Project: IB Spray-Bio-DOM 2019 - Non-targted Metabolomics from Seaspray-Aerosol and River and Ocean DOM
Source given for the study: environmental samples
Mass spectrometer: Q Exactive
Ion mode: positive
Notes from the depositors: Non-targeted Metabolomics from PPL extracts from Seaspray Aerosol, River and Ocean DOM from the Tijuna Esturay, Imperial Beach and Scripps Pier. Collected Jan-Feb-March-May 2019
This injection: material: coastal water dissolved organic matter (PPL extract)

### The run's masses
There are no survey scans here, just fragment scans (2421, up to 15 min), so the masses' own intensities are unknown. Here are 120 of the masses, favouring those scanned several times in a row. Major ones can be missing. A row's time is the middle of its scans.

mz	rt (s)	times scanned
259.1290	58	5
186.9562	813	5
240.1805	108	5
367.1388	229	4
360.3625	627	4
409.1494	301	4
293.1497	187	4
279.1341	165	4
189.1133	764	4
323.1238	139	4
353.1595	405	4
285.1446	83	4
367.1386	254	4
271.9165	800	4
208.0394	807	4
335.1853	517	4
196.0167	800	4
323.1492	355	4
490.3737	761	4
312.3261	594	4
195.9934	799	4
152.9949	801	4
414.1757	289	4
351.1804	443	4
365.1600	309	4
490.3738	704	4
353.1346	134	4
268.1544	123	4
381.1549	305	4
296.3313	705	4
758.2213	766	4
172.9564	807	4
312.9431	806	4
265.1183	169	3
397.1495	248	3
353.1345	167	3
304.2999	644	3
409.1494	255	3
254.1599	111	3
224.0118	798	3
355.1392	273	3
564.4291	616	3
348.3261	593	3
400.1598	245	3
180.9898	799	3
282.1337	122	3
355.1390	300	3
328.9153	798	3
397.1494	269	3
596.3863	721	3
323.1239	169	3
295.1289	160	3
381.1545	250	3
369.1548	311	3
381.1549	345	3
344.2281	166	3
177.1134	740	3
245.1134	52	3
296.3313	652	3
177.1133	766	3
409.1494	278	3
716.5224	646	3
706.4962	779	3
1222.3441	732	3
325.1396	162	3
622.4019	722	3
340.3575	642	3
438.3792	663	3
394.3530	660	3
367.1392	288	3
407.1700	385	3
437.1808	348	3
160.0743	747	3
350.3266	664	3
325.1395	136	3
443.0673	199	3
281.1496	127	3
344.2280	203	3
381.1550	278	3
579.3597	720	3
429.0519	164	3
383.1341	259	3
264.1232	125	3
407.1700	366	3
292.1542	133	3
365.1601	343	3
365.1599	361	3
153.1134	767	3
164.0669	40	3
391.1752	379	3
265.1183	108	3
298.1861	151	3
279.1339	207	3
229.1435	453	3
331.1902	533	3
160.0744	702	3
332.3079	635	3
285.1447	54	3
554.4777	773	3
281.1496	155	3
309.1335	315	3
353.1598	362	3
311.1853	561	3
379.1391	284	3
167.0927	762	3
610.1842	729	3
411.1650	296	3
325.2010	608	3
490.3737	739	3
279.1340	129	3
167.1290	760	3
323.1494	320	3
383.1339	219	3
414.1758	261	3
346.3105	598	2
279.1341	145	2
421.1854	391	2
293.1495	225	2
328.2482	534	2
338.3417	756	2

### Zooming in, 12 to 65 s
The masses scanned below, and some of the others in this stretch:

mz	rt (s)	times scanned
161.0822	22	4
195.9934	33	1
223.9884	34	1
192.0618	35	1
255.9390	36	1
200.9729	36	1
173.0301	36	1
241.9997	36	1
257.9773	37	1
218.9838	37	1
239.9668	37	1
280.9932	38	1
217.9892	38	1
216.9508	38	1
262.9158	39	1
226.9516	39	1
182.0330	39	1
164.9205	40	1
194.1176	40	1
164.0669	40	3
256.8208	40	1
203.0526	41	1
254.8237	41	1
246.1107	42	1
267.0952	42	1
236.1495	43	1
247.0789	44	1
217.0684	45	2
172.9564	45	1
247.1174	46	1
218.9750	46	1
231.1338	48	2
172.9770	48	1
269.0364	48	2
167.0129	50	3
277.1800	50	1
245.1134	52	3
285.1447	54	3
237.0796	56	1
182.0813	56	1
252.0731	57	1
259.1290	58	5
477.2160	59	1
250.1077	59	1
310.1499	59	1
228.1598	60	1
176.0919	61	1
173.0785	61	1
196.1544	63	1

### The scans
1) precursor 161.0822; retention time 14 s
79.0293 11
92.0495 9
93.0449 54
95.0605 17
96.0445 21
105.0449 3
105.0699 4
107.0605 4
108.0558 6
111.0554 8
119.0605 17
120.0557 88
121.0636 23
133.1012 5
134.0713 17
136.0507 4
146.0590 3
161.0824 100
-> The ion is C8H9N4+.
Annotated peaks: 161.0824 C8H9N4+ (precursor); 134.0713 C7H8N3+ loss of HCN; 121.0636 C6H7N3+•; 120.0557 C6H6N3+ loss of C2H3N; 119.0605 C7H7N2+ loss of CH2N2; 108.0558 C5H6N3+ loss of C3H3N; 107.0605 C6H7N2+ loss of C2H2N2; 95.0605 C5H7N2+ loss of C3H2N2; 93.0449 C5H5N2+ loss of C3H4N2; 92.0495 C6H6N+ loss of C2H3N3; 79.0293 C4H3N2+ loss of C4H6N2

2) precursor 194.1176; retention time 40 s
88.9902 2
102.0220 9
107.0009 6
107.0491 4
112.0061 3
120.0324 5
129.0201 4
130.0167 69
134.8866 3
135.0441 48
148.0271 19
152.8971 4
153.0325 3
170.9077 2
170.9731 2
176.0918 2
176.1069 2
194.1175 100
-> Ion formula probably C11H16NO2+.

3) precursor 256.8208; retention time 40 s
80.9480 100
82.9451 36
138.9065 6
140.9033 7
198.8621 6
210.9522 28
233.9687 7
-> Likely inorganic or metal-containing ion.

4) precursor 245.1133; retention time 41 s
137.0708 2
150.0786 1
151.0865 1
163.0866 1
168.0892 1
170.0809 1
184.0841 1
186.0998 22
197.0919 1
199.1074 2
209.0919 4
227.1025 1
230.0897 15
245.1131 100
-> The ion is C10H17N2O5+. Likely class: Carboxylic acids and derivatives.
Annotated peaks: 245.1131 C10H17N2O5+ (precursor); 230.0897 C9H14N2O5+•; 227.1025 C10H15N2O4+ loss of H2O; 209.0919 C10H13N2O3+ loss of 2 H2O; 199.1074 C9H15N2O3+ loss of CH2O2; 197.0919 C9H13N2O3+ loss of CH4O2; 151.0865 C8H11N2O+ loss of C2H6O4; 137.0708 C7H9N2O+

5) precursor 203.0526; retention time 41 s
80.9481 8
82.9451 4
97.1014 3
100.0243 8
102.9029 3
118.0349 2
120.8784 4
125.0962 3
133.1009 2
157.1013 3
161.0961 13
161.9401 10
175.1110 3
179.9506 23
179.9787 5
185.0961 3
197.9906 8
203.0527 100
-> Ion formula probably C6H12NaO6+. This scan alone may not settle the call.

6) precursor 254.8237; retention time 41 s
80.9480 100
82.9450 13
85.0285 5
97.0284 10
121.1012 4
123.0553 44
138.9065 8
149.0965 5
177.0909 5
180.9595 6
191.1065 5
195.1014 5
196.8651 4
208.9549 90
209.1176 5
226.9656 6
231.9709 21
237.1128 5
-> Likely inorganic or metal-containing ion.

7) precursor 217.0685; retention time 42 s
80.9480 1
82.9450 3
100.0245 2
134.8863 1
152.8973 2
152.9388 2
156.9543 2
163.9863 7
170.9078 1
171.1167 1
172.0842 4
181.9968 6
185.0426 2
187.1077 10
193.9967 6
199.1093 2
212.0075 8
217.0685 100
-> Likely inorganic or metal-containing ion. This scan alone may not settle the call.

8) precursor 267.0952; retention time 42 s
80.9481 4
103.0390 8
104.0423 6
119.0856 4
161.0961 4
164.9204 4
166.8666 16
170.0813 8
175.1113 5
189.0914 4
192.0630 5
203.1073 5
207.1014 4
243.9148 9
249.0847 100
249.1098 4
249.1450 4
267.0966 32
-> Ion formula probably C10H16N2NaO5+.
Annotated peaks: 267.0966 C10H16N2NaO5+ (precursor); 249.0847 C10H14N2NaO4+ loss of H2O; 192.0630 C8H11NNaO3+ loss of C2H5NO2; 170.0813 C8H12NO3+ loss of C2H4NNaO2; 103.0390 C4H7O3+

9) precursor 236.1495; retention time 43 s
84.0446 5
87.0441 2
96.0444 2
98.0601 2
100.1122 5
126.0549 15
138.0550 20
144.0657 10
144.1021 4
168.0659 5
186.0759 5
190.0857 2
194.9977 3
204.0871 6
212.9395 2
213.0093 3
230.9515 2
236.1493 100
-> Fragments with one fitting formula: 144.1021 C7H14NO2+, 100.1122 C6H14N+, 87.0441 C4H7O2+. No formula scored well. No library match.

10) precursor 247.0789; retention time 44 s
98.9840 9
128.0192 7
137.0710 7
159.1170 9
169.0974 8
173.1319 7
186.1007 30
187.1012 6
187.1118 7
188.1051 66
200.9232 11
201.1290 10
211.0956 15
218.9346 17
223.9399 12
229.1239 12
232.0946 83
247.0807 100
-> Fragments with one fitting formula: 159.1170 C12H15+, 137.0710 C7H9N2O+. No formula scored well. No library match.

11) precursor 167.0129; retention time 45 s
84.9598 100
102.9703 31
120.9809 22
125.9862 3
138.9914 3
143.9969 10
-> Likely inorganic or metal-containing ion.

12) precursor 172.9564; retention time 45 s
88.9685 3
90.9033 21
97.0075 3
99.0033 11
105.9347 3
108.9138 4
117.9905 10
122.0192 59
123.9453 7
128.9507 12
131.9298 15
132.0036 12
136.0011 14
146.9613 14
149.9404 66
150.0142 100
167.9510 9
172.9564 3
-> Likely inorganic or metal-containing ion.

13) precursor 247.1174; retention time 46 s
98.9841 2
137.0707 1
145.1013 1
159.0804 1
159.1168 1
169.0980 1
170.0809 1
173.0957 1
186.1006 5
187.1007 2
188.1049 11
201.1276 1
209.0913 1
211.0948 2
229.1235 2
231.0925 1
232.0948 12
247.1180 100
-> Fragments with one fitting formula: 170.0809 C8H12NO3+, 137.0707 C7H9N2O+. No formula scored well. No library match.

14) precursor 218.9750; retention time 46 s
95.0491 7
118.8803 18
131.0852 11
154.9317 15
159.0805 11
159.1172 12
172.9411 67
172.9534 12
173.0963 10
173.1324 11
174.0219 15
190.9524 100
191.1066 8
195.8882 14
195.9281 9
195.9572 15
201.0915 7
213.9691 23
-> Likely inorganic or metal-containing ion.

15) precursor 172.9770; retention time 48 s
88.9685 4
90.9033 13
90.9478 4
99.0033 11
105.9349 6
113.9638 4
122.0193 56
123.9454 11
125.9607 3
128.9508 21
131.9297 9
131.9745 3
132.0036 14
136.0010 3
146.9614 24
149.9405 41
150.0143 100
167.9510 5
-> Likely inorganic or metal-containing ion.

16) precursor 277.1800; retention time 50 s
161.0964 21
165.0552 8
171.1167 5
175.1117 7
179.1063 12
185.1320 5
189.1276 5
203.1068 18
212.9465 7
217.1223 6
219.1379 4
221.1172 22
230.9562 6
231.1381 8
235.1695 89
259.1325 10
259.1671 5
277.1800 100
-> The ion is C17H25O3+.
Annotated peaks: 277.1800 C17H25O3+ (precursor); 235.1695 C15H23O2+ loss of C2H2O; 231.1381 C15H19O2+ loss of C2H6O; 221.1172 C13H17O3+ loss of C4H8; 219.1379 C14H19O2+ loss of C3H6O; 217.1223 C14H17O2+ loss of C3H8O; 203.1068 C13H15O2+ loss of C4H10O; 189.1276 C13H17O+ loss of C4H8O2; 185.1320 C14H17+ loss of C3H8O3; 179.1063 C11H15O2+ loss of C6H10O; 175.1117 C12H15O+; 171.1167 C13H15+; 165.0552 C9H9O3+; 161.0964 C11H13O+

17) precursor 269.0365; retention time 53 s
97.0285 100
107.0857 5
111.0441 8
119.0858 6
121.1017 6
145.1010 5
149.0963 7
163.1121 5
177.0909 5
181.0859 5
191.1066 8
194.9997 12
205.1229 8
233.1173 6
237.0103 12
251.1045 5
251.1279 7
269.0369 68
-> Losses from the precursor: CH4O to 237.0103. Tentative formulas, best first: C16H10ClO2+, score 0.20; C15H10O3P+, score 0.13. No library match.

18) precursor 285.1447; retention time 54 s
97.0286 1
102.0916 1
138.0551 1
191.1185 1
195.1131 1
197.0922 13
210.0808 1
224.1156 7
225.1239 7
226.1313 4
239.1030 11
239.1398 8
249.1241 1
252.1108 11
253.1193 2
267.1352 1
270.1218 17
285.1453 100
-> Likely Palythene, CC=CNC1=C(OC)C(=NCC(=O)O)CC(O)(CO)C1 (C13H20N2O5, [M+H]+). Likely class: Carboxylic acids and derivatives.
Annotated peaks: 285.1453 C13H21N2O5+ (precursor); 270.1218 C12H18N2O5+•; 253.1193 C12H17N2O4+ loss of CH4O; 252.1108 C12H16N2O4+•; 249.1241 C13H17N2O3+ loss of 2 H2O; 239.1398 C12H19N2O3+ loss of CH2O2; 239.1030 C11H15N2O4+ loss of C2H6O; 226.1313 C11H18N2O3+•; 225.1239 C11H17N2O3+ from *N=C1CC(O)(CO)CC(NC=CC)=C1OC; 224.1156 C11H16N2O3+•; 197.0922 C9H13N2O3+ loss of C4H8O2; 195.1131 C10H15N2O2+ loss of C3H6O3; 191.1185 C11H15N2O+ loss of C2H6O4; 138.0551 C7H8NO2+; 102.0916 C5H12NO+; 97.0286 C5H5O2+
Structure candidates for C13H20N2O5 [M+H]+, most likely first: Palythene, CC=CNC1=C(OC)C(=NCC(=O)O)CC(O)(CO)C1, p=76%; not listed, p=24%

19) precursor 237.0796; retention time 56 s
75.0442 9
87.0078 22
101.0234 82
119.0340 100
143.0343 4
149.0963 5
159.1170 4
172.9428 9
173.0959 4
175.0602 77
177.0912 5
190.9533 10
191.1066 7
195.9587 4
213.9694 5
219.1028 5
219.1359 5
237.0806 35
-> Fragments with one fitting formula: 119.0340 C4H7O4+, 101.0234 C4H5O3+, 87.0078 C3H3O3+, 75.0442 C3H7O2+. Tentative formulas, best first: C9H17O5S+, score 0.27. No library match.

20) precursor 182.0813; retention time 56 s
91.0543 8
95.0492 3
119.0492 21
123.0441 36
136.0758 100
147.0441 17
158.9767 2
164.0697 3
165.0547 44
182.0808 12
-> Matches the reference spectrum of Tyrosine. Formula C9H11NO3, ion [M+H]+, structure NC(Cc1ccc(O)cc1)C(=O)O. Class: Organic acids and derivatives > Carboxylic acids and derivatives.
Annotated peaks: 182.0808 C9H12NO3+ (precursor); 165.0547 C9H9O3+ loss of NH3; 147.0441 C9H7O2+ loss of H2O + NH3; 136.0758 C8H10NO+ loss of CH2O2; 123.0441 C7H7O2+ loss of C2H5NO; 119.0492 C8H7O+ loss of CH5NO2; 95.0492 C6H7O+ loss of C3H5NO2; 91.0543 C7H7+ loss of C2H5NO3

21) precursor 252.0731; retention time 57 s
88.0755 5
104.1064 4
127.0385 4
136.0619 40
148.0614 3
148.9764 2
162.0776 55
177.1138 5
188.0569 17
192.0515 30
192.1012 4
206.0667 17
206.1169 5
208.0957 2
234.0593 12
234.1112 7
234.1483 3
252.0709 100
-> Losses from the precursor: CH2O2 to 206.0667, C2H4O2 to 192.0515, CH2O2 + H2O to 188.0569. Tentative formulas, best first: C9H10N5O4+, score 0.88. If right, neutral C9H9N5O4, [M+H]+. Assuming C9H10N5O4+: assigned product ions: 206.0667 C8H8N5O2+, 192.0515 C7H6N5O2+, 188.0569 C8H6N5O+, 162.0776 C7H8N5+, 136.0619 C5H6N5+, 127.0385 C6H7O3+. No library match.

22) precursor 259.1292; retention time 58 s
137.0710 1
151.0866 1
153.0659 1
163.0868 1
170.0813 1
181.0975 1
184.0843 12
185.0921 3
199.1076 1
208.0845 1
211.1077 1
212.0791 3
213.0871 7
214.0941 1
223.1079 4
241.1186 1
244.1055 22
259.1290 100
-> C11H19N2O5+; most likely C11H18N2O5 as [M+H]+. No structure assigned.
Annotated peaks: 259.1290 C11H19N2O5+ (precursor); 244.1055 C10H16N2O5+•; 241.1186 C11H17N2O4+ loss of H2O; 223.1079 C11H15N2O3+ loss of 2 H2O; 213.0871 C9H13N2O4+ loss of C2H6O; 212.0791 C9H12N2O4+•; 211.1077 C10H15N2O3+ loss of CH4O2; 199.1076 C9H15N2O3+ loss of C2H4O2; 185.0921 C8H13N2O3+ loss of C3H6O2; 184.0843 C8H12N2O3+•; 170.0813 C8H12NO3+ loss of C3H7NO2; 163.0868 C9H11N2O+; 151.0866 C8H11N2O+
Structure candidates for C11H18N2O5 [M+H]+, most likely first: aplysiapalythine C, CN=C1CC(O)(CO)CC(NCC(=O)O)=C1OC, p=29%; COC1=C(NC=C(O)CO)CC(O)(CO)CC1=N (in silico), p=6%; not listed, p=65%

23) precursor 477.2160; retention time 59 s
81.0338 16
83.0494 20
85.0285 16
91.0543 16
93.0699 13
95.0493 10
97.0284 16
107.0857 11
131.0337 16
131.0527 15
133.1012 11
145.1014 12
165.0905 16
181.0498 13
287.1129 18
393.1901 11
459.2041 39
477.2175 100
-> Fragments with one fitting formula: 145.1014 C11H13+, 133.1012 C10H13+, 131.0337 C5H7O4+, 107.0857 C8H11+, 97.0284 C5H5O2+, 95.0493 C6H7O+, 93.0699 C7H9+, 91.0543 C7H7+, 85.0285 C4H5O2+, 83.0494 C5H7O+, 81.0338 C5H5O+. No formula scored well. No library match.

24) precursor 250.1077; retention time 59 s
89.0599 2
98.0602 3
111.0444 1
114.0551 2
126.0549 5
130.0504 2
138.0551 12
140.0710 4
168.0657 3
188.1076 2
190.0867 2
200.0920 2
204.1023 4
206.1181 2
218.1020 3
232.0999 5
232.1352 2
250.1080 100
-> C13H16NO4+; most likely C13H15NO4 as [M+H]+. No structure assigned.
Annotated peaks: 250.1080 C13H16NO4+ (precursor); 206.1181 C12H16NO2+ loss of CO2; 204.1023 C12H14NO2+ loss of CH2O2; 200.0920 C9H14NO4+ loss of C4H2; 190.0867 C11H12NO2+ loss of C2H4O2; 188.1076 C12H14NO+ loss of CH2O3; 168.0657 C8H10NO3+ loss of C5H6O; 140.0710 C7H10NO2+; 138.0551 C7H8NO2+; 130.0504 C5H8NO3+; 126.0549 C6H8NO2+; 114.0551 C5H8NO2+; 111.0444 C6H7O2+; 98.0602 C5H8NO+; 89.0599 C4H9O2+

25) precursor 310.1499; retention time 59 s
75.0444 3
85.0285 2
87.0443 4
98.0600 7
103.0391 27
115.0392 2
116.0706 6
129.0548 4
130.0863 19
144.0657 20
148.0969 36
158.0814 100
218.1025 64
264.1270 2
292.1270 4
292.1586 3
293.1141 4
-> C12H24NO8+; most likely C12H23NO8 as [M+H]+. No structure assigned.
Annotated peaks: 218.1025 C9H16NO5+ loss of C3H8O3; 158.0814 C7H12NO3+; 148.0969 C6H14NO3+; 144.0657 C6H10NO3+; 130.0863 C6H12NO2+; 116.0706 C5H10NO2+; 103.0391 C4H7O3+; 98.0600 C5H8NO+; 87.0443 C4H7O2+
Structure candidates for C12H23NO8 [M+H]+, most likely first: COC1OC(CC2(CO)NCC(O)C2O)C(O)C(O)C1O, p=7%; COC1OC(CN2CC(O)C(O)C2CO)C(O)C(O)C1O, p=5%; not listed, p=88%

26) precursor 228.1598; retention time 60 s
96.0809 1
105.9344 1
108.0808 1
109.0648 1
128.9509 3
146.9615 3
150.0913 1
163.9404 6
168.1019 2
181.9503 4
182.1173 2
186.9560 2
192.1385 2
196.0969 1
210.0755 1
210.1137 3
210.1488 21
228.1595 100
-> The ion is C12H22NO3+.

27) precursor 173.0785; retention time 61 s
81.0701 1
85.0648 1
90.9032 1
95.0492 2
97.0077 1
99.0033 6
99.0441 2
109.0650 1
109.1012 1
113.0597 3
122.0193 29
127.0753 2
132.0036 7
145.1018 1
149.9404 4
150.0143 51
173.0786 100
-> Ion formula probably C6H14NaO4+.

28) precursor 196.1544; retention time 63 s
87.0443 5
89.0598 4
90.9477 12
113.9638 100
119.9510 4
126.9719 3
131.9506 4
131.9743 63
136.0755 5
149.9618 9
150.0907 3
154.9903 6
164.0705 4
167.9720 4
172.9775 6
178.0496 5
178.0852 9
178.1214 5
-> Likely inorganic or metal-containing ion.

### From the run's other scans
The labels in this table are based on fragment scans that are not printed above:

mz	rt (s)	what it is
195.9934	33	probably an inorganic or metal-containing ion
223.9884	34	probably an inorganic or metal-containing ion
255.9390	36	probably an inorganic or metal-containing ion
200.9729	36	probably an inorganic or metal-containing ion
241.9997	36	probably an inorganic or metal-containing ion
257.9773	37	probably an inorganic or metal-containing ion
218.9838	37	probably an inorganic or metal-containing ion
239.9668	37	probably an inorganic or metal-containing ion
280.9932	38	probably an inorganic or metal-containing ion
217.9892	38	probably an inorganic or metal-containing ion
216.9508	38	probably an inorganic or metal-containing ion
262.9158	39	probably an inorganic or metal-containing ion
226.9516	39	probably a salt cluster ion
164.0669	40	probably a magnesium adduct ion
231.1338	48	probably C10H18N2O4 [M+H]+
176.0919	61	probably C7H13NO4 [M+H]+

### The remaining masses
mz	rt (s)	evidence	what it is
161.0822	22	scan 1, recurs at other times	C8H9N4+ (perhaps background, or a peak's tail)
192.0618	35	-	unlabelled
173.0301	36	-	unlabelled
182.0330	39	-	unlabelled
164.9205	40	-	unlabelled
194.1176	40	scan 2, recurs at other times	tentatively C11H16NO2+ (perhaps background, or a peak's tail)
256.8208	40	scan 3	probably an inorganic or metal-containing ion
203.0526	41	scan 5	tentatively C6H12NaO6+
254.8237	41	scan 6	probably an inorganic or metal-containing ion
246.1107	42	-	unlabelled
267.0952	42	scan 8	tentatively C10H16N2NaO5+
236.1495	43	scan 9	unlabelled
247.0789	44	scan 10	unlabelled
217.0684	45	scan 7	probably an inorganic or metal-containing ion
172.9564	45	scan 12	probably an inorganic or metal-containing ion
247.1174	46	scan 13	unlabelled
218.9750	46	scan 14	probably an inorganic or metal-containing ion
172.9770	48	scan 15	probably an inorganic or metal-containing ion
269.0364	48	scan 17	unlabelled
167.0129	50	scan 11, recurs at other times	probably an inorganic or metal-containing ion (perhaps background, or a peak's tail)
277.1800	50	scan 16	C17H25O3+
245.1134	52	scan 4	C10H17N2O5+
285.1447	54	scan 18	likely Palythene, C13H20N2O5 [M+H]+
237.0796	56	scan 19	unlabelled
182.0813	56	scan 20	putatively Tyrosine, C9H11NO3 [M+H]+
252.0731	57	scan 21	unlabelled
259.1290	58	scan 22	probably C11H18N2O5 [M+H]+
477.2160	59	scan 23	unlabelled
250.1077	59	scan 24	probably C13H15NO4 [M+H]+
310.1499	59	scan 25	probably C12H23NO8 [M+H]+
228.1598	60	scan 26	probably C12H22NO3+
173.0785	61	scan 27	tentatively C6H14NaO4+
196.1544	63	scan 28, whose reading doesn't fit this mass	unlabelled